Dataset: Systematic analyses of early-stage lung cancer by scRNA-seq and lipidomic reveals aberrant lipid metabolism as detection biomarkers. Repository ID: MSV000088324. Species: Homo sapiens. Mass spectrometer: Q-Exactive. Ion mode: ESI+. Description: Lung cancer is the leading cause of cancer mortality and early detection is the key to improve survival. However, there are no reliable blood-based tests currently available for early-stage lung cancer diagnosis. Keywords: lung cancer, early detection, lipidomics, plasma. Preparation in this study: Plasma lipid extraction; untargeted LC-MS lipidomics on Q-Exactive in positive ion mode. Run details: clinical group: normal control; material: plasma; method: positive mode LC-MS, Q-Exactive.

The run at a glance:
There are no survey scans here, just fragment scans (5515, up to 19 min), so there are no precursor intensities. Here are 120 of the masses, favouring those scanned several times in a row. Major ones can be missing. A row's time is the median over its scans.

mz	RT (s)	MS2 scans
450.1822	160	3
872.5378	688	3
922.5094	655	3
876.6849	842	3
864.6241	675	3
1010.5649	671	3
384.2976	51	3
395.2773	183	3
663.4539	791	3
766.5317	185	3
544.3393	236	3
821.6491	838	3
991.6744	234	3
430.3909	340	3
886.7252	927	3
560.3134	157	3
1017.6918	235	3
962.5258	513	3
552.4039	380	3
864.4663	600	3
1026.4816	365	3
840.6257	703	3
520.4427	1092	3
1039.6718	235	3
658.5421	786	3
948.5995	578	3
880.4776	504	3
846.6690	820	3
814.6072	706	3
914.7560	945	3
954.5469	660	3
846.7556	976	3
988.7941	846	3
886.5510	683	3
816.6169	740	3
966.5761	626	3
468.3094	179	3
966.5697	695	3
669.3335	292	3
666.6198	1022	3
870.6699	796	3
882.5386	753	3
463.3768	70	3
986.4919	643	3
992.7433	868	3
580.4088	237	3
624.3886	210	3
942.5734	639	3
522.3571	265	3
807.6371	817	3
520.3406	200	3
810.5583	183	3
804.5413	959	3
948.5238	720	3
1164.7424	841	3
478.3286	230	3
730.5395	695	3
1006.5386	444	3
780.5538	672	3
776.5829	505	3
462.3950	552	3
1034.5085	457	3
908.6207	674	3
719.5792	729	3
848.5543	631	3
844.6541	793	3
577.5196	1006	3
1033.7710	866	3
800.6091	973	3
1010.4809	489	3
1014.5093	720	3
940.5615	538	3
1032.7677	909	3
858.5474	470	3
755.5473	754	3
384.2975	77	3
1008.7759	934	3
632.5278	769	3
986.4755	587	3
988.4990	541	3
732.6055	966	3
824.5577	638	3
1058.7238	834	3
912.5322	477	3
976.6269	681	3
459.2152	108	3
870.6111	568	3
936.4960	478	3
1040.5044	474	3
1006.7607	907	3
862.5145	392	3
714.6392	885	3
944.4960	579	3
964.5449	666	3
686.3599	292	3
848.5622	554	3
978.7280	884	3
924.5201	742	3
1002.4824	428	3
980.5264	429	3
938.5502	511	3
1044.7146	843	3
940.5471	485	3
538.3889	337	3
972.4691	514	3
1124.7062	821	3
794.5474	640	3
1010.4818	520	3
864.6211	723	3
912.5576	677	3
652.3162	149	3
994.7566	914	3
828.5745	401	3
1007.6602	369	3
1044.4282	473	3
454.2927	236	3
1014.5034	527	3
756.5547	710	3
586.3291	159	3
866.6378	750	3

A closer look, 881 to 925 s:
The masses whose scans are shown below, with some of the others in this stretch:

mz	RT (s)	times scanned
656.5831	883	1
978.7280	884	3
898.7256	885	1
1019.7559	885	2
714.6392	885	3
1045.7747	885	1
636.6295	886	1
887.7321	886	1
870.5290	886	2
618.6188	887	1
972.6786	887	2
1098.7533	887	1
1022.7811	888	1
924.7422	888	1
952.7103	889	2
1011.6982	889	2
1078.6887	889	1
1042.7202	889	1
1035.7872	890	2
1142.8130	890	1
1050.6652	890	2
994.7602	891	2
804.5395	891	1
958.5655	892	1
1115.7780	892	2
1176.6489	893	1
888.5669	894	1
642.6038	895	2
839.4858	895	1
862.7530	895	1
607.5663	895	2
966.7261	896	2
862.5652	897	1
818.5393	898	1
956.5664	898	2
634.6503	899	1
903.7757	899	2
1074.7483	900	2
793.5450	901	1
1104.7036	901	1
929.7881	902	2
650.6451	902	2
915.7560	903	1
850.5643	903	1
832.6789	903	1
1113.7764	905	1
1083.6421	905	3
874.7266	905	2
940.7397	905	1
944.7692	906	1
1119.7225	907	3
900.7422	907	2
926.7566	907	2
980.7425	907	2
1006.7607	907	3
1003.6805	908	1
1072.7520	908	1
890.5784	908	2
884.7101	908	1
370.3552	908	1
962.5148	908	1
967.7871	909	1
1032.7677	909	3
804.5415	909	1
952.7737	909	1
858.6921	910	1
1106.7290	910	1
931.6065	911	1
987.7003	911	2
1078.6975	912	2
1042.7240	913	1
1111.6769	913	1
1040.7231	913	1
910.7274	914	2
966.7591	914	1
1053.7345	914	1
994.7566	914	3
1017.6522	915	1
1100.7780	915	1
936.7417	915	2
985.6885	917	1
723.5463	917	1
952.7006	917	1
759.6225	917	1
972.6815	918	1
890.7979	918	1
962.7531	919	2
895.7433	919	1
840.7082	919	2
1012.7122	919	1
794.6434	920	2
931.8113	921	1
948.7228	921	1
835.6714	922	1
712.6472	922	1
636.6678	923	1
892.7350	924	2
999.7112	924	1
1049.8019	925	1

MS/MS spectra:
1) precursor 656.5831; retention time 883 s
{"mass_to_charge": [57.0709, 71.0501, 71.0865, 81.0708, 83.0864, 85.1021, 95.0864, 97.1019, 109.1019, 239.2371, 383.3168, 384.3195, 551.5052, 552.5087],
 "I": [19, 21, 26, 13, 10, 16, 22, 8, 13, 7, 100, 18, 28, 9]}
C39H78NO6+; most likely C39H74O6 as [M+NH4]+. No structure assigned. Class: Glycerolipids.
Peak formulas, by exact mass:
  57.0709: C4H9+
  71.0501: C4H7O+
  71.0865: C5H11+
  81.0708: C6H9+
  83.0864: C6H11+
  85.1021: C6H13+
  95.0864: C7H11+
  97.1019: C7H13+
  109.1019: C8H13+
  239.2371: C16H31O+
  383.3168: C23H43O4+
  551.5052: C35H67O4+ loss of C4H11NO2

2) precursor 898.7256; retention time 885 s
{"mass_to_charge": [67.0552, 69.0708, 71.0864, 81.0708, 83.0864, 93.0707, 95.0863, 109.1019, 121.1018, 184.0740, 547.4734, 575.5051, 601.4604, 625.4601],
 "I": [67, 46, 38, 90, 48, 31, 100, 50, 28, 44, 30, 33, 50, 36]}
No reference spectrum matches. No formula scored well. Low-mass fragments fit 121.1018 C9H13+, 109.1019 C8H13+, 95.0863 C7H11+, 93.0707 C7H9+, 83.0864 C6H11+, 81.0708 C6H9+, 71.0864 C5H11+, 69.0708 C5H9+, 67.0552 C5H7+.

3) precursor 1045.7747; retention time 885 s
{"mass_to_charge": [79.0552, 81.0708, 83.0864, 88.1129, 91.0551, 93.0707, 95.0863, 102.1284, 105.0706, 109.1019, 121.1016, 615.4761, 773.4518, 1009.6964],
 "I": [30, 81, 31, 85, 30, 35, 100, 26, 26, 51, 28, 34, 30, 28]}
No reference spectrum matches. No formula scored well. Low-mass fragments fit 121.1016 C9H13+, 109.1019 C8H13+, 105.0706 C8H9+, 102.1284 C6H16N+, 95.0863 C7H11+, 93.0707 C7H9+, 91.0551 C7H7+, 88.1129 C5H14N+, 83.0864 C6H11+, 81.0708 C6H9+, 79.0552 C6H7+.

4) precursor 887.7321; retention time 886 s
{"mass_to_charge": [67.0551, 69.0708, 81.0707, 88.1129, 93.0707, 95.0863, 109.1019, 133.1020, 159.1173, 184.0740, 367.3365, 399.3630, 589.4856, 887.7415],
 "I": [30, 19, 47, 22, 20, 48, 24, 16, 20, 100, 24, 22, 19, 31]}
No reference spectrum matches. No formula scored well. Low-mass fragments fit 133.1020 C10H13+, 109.1019 C8H13+, 95.0863 C7H11+, 93.0707 C7H9+, 88.1129 C5H14N+, 81.0707 C6H9+, 69.0708 C5H9+, 67.0551 C5H7+.

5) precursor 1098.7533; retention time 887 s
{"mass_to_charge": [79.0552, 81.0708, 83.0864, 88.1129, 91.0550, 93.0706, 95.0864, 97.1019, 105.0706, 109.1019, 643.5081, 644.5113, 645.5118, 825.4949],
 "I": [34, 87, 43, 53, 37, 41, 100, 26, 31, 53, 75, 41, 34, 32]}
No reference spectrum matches. No formula scored well. Low-mass fragments fit 109.1019 C8H13+, 105.0706 C8H9+, 97.1019 C7H13+, 95.0864 C7H11+, 93.0706 C7H9+, 91.0550 C7H7+, 88.1129 C5H14N+, 83.0864 C6H11+, 81.0708 C6H9+, 79.0552 C6H7+.

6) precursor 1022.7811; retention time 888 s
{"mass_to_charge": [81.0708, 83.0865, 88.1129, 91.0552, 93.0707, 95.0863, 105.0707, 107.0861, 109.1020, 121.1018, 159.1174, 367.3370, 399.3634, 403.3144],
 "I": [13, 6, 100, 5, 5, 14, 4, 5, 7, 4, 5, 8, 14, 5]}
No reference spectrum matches. No formula scored well. Low-mass fragments fit 109.1020 C8H13+, 95.0863 C7H11+, 93.0707 C7H9+, 88.1129 C5H14N+, 83.0865 C6H11+, 81.0708 C6H9+.

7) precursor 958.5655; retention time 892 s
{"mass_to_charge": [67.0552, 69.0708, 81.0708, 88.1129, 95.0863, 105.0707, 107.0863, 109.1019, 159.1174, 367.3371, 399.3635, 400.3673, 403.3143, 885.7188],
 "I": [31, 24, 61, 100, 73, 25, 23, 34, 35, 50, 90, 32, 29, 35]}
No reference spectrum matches. No formula scored well. Low-mass fragments fit 109.1019 C8H13+, 107.0863 C8H11+, 105.0707 C8H9+, 95.0863 C7H11+, 88.1129 C5H14N+, 81.0708 C6H9+, 69.0708 C5H9+, 67.0552 C5H7+.

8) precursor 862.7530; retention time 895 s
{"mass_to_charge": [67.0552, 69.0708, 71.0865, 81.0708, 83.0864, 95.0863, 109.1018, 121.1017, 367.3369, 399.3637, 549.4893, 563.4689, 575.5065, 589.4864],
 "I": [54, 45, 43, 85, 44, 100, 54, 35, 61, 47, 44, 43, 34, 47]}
Tentative composition C53H100NO7+.
Peak formulas, by exact mass:
  67.0552: C5H7+
  69.0708: C5H9+
  71.0865: C5H11+
  81.0708: C6H9+
  83.0864: C6H11+
  95.0863: C7H11+
  109.1018: C8H13+
  121.1017: C9H13+
  367.3369: C27H43+
  399.3637: C28H47O+
  549.4893: C35H65O4+
  563.4689: C35H63O5+
  575.5065: C37H67O4+
  589.4864: C37H65O5+

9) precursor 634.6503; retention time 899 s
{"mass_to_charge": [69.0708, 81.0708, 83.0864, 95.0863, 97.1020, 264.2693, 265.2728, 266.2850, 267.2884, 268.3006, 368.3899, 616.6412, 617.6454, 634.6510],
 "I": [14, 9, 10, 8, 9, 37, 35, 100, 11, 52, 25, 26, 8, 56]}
Composition C42H84NO2+; not identified further.
Peak formulas, by exact mass:
  69.0708: C5H9+
  81.0708: C6H9+
  83.0864: C6H11+
  95.0863: C7H11+
  97.1020: C7H13+
  264.2693: C18H34N+
  266.2850: C18H36N+
  268.3006: C18H38N+
  368.3899: C24H50NO+
  616.6412: C42H82NO+ loss of H2O
  634.6510: C42H84NO2+ precursor

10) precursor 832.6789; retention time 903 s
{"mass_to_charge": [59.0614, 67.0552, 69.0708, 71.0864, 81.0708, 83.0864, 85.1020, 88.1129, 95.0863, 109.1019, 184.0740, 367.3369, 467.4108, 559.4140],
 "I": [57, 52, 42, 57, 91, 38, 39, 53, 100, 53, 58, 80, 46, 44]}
Lipid: PC 39:0 (C47H94NO8P, [M+H]+). Only the total of carbons and double bonds is known.
Peak formulas, by exact mass:
  67.0552: C5H7+
  69.0708: C5H9+
  71.0864: C5H11+
  81.0708: C6H9+
  83.0864: C6H11+
  85.1020: C6H13+
  88.1129: C5H14N+
  95.0863: C7H11+
  109.1019: C8H13+
  367.3369: C27H43+
  467.4108: C29H55O4+
  559.4140: C31H60O6P+

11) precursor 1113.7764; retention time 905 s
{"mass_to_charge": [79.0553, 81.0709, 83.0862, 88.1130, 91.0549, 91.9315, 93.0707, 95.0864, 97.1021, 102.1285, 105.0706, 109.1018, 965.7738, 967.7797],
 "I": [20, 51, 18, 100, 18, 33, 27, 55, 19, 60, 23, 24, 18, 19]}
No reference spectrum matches. No formula scored well. Low-mass fragments fit 109.1018 C8H13+, 105.0706 C8H9+, 102.1285 C6H16N+, 97.1021 C7H13+, 95.0864 C7H11+, 93.0707 C7H9+, 91.0549 C7H7+, 88.1130 C5H14N+, 83.0862 C6H11+, 81.0709 C6H9+, 79.0553 C6H7+.

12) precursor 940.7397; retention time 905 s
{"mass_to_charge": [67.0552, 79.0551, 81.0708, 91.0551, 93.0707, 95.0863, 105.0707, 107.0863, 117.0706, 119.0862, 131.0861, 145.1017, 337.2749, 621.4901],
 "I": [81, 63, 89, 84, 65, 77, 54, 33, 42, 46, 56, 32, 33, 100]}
Composition C61H98NO6+; not identified further. Class: Glycerolipids.
Peak formulas, by exact mass:
  67.0552: C5H7+
  79.0551: C6H7+
  81.0708: C6H9+
  91.0551: C7H7+
  93.0707: C7H9+
  95.0863: C7H11+
  105.0707: C8H9+
  107.0863: C8H11+
  117.0706: C9H9+
  119.0862: C9H11+
  131.0861: C10H11+
  145.1017: C11H13+
  337.2749: C21H37O3+
  621.4901: C41H65O4+

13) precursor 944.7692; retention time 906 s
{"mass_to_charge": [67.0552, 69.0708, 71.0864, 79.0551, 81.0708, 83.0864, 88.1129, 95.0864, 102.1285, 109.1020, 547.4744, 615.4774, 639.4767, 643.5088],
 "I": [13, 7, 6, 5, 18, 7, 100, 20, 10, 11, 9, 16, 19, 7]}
Tentative composition C61H102NO6+. Class: Glycerolipids.
Peak formulas, by exact mass:
  67.0552: C5H7+
  69.0708: C5H9+
  71.0864: C5H11+
  79.0551: C6H7+
  81.0708: C6H9+
  83.0864: C6H11+
  95.0864: C7H11+
  109.1020: C8H13+
  547.4744: C35H63O4+
  615.4774: C42H63O3+
  643.5088: C44H67O3+

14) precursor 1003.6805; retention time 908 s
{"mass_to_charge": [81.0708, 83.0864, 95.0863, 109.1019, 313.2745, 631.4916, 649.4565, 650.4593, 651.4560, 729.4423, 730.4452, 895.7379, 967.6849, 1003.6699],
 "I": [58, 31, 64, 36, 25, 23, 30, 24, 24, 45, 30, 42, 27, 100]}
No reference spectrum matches. No formula scored well. Low-mass fragments fit 109.1019 C8H13+, 95.0863 C7H11+, 83.0864 C6H11+, 81.0708 C6H9+.

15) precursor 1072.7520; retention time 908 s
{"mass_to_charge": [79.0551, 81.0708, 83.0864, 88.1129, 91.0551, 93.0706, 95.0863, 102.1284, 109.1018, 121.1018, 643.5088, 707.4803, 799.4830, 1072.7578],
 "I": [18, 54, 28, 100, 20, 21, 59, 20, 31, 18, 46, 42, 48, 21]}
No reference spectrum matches. No formula scored well. Low-mass fragments fit 121.1018 C9H13+, 109.1018 C8H13+, 102.1284 C6H16N+, 95.0863 C7H11+, 93.0706 C7H9+, 91.0551 C7H7+, 88.1129 C5H14N+, 83.0864 C6H11+, 81.0708 C6H9+, 79.0551 C6H7+.

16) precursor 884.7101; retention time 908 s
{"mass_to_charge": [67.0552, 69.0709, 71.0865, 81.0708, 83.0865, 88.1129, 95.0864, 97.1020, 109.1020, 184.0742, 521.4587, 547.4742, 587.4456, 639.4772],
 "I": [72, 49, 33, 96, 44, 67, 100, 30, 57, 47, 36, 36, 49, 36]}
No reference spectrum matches. No formula scored well. Low-mass fragments fit 109.1020 C8H13+, 97.1020 C7H13+, 95.0864 C7H11+, 88.1129 C5H14N+, 83.0865 C6H11+, 81.0708 C6H9+, 71.0865 C5H11+, 69.0709 C5H9+, 67.0552 C5H7+.

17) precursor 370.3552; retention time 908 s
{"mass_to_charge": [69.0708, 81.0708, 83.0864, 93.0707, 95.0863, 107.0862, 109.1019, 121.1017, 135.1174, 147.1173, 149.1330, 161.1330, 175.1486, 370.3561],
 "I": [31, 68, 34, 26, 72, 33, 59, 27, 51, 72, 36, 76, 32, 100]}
Composition C27H45+; not identified further. Class: Steroids and steroid derivatives. The selected precursor is its M+1 isotope peak.

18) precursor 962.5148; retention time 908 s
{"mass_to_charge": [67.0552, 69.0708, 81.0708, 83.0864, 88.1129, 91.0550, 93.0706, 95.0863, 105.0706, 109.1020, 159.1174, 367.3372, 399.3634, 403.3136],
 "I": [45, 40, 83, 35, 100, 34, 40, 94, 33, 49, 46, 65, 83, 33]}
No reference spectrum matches. No formula scored well. Low-mass fragments fit 109.1020 C8H13+, 105.0706 C8H9+, 95.0863 C7H11+, 93.0706 C7H9+, 91.0550 C7H7+, 88.1129 C5H14N+, 83.0864 C6H11+, 81.0708 C6H9+, 69.0708 C5H9+, 67.0552 C5H7+.

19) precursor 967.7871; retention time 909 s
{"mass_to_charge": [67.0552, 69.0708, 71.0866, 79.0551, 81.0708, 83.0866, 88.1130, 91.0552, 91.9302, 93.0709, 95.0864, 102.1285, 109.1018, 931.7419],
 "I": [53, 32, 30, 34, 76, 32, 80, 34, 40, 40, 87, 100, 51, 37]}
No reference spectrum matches. No formula scored well. Low-mass fragments fit 109.1018 C8H13+, 102.1285 C6H16N+, 95.0864 C7H11+, 93.0709 C7H9+, 91.0552 C7H7+, 88.1130 C5H14N+, 83.0866 C6H11+, 81.0708 C6H9+, 79.0551 C6H7+, 71.0866 C5H11+, 69.0708 C5H9+, 67.0552 C5H7+.

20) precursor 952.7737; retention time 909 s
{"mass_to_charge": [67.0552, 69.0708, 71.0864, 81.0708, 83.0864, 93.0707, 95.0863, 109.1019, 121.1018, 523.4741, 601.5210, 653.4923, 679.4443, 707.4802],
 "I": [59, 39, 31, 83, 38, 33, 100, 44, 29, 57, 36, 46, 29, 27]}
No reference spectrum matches. No formula scored well. Low-mass fragments fit 121.1018 C9H13+, 109.1019 C8H13+, 95.0863 C7H11+, 93.0707 C7H9+, 83.0864 C6H11+, 81.0708 C6H9+, 71.0864 C5H11+, 69.0708 C5H9+, 67.0552 C5H7+.

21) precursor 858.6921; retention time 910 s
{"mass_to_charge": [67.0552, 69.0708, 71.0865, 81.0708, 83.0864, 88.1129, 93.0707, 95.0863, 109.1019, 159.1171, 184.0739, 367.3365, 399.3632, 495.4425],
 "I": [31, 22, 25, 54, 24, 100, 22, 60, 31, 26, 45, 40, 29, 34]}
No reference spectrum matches. No formula scored well. Low-mass fragments fit 109.1019 C8H13+, 95.0863 C7H11+, 93.0707 C7H9+, 88.1129 C5H14N+, 83.0864 C6H11+, 81.0708 C6H9+, 71.0865 C5H11+, 69.0708 C5H9+, 67.0552 C5H7+.

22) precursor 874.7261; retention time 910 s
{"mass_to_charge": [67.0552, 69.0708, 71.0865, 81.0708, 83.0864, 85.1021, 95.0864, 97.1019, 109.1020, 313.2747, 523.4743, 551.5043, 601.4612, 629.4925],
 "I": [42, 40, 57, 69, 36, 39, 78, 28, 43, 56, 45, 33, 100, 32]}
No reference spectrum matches. No formula scored well. Low-mass fragments fit 109.1020 C8H13+, 97.1019 C7H13+, 95.0864 C7H11+, 85.1021 C6H13+, 83.0864 C6H11+, 81.0708 C6H9+, 71.0865 C5H11+, 69.0708 C5H9+, 67.0552 C5H7+.

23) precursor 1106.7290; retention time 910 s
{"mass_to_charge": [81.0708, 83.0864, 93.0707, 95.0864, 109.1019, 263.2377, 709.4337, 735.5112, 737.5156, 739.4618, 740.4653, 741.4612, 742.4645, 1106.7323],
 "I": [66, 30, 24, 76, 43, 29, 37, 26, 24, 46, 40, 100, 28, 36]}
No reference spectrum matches. No formula scored well. Low-mass fragments fit 109.1019 C8H13+, 95.0864 C7H11+, 93.0707 C7H9+, 83.0864 C6H11+, 81.0708 C6H9+.

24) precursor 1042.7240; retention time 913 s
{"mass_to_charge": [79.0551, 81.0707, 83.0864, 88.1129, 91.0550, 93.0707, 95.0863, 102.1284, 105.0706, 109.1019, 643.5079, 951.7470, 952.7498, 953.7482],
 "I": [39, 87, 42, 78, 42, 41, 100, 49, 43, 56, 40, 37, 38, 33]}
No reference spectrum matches. No formula scored well. Low-mass fragments fit 109.1019 C8H13+, 105.0706 C8H9+, 102.1284 C6H16N+, 95.0863 C7H11+, 93.0707 C7H9+, 91.0550 C7H7+, 88.1129 C5H14N+, 83.0864 C6H11+, 81.0707 C6H9+, 79.0551 C6H7+.

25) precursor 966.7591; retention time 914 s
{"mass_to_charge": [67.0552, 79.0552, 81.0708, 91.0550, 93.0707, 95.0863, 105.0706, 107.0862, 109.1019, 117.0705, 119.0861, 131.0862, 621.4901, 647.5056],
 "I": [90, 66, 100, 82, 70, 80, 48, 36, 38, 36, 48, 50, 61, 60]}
Composition C63H100NO6+; not identified further. Class: Glycerolipids.
Peak formulas, by exact mass:
  67.0552: C5H7+
  79.0552: C6H7+
  81.0708: C6H9+
  91.0550: C7H7+
  93.0707: C7H9+
  95.0863: C7H11+
  105.0706: C8H9+
  107.0862: C8H11+
  109.1019: C8H13+
  117.0705: C9H9+
  119.0861: C9H11+
  131.0862: C10H11+
  621.4901: C41H65O4+
  647.5056: C43H67O4+

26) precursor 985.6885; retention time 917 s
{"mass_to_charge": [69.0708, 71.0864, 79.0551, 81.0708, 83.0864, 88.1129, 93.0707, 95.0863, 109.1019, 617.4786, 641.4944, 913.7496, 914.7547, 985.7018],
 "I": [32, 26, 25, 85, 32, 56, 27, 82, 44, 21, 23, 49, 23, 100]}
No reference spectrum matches. No formula scored well. Low-mass fragments fit 109.1019 C8H13+, 95.0863 C7H11+, 93.0707 C7H9+, 88.1129 C5H14N+, 83.0864 C6H11+, 81.0708 C6H9+, 79.0551 C6H7+, 71.0864 C5H11+, 69.0708 C5H9+.

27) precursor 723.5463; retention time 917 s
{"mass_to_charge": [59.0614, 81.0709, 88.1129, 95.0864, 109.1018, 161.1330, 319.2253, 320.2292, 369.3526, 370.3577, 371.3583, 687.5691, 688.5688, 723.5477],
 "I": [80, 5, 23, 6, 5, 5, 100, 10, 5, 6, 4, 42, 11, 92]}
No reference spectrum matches. No formula scored well. Low-mass fragments fit 109.1018 C8H13+, 95.0864 C7H11+, 88.1129 C5H14N+, 81.0709 C6H9+, 59.0614 C2H7N2+.

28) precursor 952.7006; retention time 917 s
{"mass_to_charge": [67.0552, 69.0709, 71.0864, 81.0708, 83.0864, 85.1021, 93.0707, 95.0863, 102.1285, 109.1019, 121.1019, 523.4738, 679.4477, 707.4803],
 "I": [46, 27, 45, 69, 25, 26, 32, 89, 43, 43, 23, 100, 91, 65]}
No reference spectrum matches. No formula scored well. Low-mass fragments fit 121.1019 C9H13+, 109.1019 C8H13+, 102.1285 C6H16N+, 95.0863 C7H11+, 93.0707 C7H9+, 85.1021 C6H13+, 83.0864 C6H11+, 81.0708 C6H9+, 71.0864 C5H11+, 69.0709 C5H9+, 67.0552 C5H7+.

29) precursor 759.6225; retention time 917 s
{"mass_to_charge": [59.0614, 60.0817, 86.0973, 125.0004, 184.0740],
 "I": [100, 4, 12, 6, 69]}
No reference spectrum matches. No formula scored well. Low-mass fragments fit 86.0973 C5H12N+, 59.0614 C2H7N2+.

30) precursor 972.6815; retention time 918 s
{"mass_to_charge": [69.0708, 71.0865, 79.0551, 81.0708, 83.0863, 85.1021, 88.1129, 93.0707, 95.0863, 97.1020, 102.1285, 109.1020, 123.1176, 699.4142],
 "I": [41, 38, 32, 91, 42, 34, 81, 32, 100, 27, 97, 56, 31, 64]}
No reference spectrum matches. No formula scored well. Low-mass fragments fit 123.1176 C9H15+, 109.1020 C8H13+, 102.1285 C6H16N+, 97.1020 C7H13+, 95.0863 C7H11+, 93.0707 C7H9+, 88.1129 C5H14N+, 85.1021 C6H13+, 83.0863 C6H11+, 81.0708 C6H9+, 79.0551 C6H7+, 71.0865 C5H11+, 69.0708 C5H9+.

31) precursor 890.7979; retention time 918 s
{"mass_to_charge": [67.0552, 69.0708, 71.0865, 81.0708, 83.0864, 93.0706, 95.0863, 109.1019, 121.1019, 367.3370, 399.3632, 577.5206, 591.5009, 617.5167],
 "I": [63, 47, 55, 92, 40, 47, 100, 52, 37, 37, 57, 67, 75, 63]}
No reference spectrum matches. No formula scored well. Low-mass fragments fit 121.1019 C9H13+, 109.1019 C8H13+, 95.0863 C7H11+, 93.0706 C7H9+, 83.0864 C6H11+, 81.0708 C6H9+, 71.0865 C5H11+, 69.0708 C5H9+, 67.0552 C5H7+.

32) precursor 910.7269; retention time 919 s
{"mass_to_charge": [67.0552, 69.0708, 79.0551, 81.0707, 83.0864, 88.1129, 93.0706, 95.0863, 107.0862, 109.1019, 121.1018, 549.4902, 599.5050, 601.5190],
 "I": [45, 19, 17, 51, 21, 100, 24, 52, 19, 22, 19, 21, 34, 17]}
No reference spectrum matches. No formula scored well. Low-mass fragments fit 121.1018 C9H13+, 109.1019 C8H13+, 107.0862 C8H11+, 95.0863 C7H11+, 93.0706 C7H9+, 88.1129 C5H14N+, 83.0864 C6H11+, 81.0707 C6H9+, 79.0551 C6H7+, 69.0708 C5H9+, 67.0552 C5H7+.

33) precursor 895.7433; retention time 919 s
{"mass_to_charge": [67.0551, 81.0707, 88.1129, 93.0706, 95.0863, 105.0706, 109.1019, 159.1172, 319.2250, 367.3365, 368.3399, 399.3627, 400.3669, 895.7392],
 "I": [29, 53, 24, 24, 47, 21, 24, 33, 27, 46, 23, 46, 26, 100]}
Tentative composition C55H100NaO7+.
Peak formulas, by exact mass:
  67.0551: C5H7+
  81.0707: C6H9+
  93.0706: C7H9+
  95.0863: C7H11+
  105.0706: C8H9+
  109.1019: C8H13+
  159.1172: C12H15+
  319.2250: C18H32NaO3+
  895.7392: C55H100NaO7+ precursor

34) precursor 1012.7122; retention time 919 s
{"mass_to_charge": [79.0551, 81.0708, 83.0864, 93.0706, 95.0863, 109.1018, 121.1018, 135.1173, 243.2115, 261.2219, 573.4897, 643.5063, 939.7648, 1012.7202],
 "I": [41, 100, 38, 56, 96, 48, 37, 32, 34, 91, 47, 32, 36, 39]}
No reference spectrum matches. No formula scored well. Low-mass fragments fit 121.1018 C9H13+, 109.1018 C8H13+, 95.0863 C7H11+, 93.0706 C7H9+, 83.0864 C6H11+, 81.0708 C6H9+, 79.0551 C6H7+.

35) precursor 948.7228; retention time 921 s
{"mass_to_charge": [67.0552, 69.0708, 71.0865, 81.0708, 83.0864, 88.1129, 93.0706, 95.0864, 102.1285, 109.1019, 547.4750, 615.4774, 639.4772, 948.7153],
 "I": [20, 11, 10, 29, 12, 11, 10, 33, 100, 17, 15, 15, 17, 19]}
Tentative composition C61H96NaO6+. The selected precursor is its M+1 isotope peak.

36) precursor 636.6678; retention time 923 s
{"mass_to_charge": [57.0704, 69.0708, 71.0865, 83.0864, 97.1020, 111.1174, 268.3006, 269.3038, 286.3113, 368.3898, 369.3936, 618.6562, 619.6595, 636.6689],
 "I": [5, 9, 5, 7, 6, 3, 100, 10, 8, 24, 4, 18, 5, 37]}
[M+H]+ of C42H85NO2; a weak lead is N-[(2S,3R)-3-hydroxyoctadecan-2-yl]tetracosanamide, CCCCCCCCCCCCCCCCCCCCCCCC(=O)NC(C)C(O)CCCCCCCCCCCCCCC or something close to it.
Peak formulas, by exact mass:
  57.0704: C4H9+
  69.0708: C5H9+
  71.0865: C5H11+
  83.0864: C6H11+
  97.1020: C7H13+
  268.3006: C18H38N+
  286.3113: C18H40NO+
  368.3898: C24H50NO+
  618.6562: C42H84NO+ loss of H2O
  636.6689: C42H86NO2+ precursor

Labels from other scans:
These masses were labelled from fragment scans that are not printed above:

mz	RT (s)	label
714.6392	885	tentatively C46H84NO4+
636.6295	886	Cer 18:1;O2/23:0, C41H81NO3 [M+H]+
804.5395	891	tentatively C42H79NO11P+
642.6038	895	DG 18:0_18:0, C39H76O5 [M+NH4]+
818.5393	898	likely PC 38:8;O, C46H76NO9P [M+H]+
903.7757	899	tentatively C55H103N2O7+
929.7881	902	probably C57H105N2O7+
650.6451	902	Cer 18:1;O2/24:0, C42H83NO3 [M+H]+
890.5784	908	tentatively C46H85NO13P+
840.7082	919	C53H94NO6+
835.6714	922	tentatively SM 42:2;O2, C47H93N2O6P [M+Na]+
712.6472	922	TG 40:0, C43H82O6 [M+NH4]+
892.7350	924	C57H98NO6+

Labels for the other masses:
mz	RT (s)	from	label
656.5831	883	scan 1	probably C39H74O6 [M+NH4]+
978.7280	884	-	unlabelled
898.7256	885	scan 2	unlabelled
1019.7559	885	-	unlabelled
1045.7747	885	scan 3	unlabelled
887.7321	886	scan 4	unlabelled
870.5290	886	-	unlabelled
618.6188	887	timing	probably [M+H-H2O]+ of the molecule that gives 636.6295 (Cer 18:1;O2/23:0)
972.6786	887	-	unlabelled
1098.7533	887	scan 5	unlabelled
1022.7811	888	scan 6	unlabelled
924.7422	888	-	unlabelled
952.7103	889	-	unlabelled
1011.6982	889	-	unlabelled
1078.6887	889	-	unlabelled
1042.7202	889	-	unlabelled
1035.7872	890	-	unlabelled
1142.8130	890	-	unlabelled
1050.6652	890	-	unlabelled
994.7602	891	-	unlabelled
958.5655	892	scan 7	unlabelled
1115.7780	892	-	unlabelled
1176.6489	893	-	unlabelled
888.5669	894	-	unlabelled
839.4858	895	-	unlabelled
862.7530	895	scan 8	tentatively C53H100NO7+
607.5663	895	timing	probably [M+H-H2O]+ of the molecule that gives 642.6038 (DG 18:0_18:0)
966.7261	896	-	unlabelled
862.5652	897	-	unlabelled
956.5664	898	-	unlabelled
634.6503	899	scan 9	C42H84NO2+
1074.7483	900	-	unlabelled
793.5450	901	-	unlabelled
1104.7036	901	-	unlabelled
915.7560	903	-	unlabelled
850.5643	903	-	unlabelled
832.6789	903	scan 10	PC 39:0, C47H94NO8P [M+H]+
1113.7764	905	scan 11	unlabelled
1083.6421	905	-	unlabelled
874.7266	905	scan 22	unlabelled
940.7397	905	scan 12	C61H98NO6+
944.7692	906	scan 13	tentatively C61H102NO6+
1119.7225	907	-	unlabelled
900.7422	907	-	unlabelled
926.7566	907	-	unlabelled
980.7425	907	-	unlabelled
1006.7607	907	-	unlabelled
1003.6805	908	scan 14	unlabelled
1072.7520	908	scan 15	unlabelled
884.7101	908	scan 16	unlabelled
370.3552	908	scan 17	perhaps an isotope peak of C27H45+
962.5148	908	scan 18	unlabelled
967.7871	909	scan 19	unlabelled
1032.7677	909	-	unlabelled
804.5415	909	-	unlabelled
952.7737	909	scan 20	unlabelled
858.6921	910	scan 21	unlabelled
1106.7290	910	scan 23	unlabelled
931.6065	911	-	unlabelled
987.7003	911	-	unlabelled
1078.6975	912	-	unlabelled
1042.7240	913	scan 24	unlabelled
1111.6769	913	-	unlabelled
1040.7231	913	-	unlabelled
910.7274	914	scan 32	unlabelled
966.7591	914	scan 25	C63H100NO6+
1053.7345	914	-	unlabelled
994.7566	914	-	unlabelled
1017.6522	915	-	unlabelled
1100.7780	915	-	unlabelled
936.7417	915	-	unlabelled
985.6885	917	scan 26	unlabelled
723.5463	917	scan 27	unlabelled
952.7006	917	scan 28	unlabelled
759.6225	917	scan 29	unlabelled
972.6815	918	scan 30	unlabelled
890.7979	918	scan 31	unlabelled
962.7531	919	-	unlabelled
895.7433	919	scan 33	tentatively C55H100NaO7+
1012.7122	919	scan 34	unlabelled
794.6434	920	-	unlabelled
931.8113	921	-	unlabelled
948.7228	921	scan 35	perhaps an isotope peak of C61H96NaO6+
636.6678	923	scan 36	tentatively N-[(2S,3R)-3-hydroxyoctadecan-2-yl]tetracosanamide or an isomer, C42H85NO2 [M+H]+
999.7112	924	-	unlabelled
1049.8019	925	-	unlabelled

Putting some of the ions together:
- At 886 s, 2 masses probably come from one molecule, Cer 18:1;O2/23:0 (C41H81NO3): 636.6295 [M+H]+ and 618.6188 [M+H-H2O]+.
- At 895 s, 2 masses probably come from one molecule, DG 18:0_18:0 (C39H76O5): 642.6038 [M+NH4]+ and 607.5663 [M+H-H2O]+.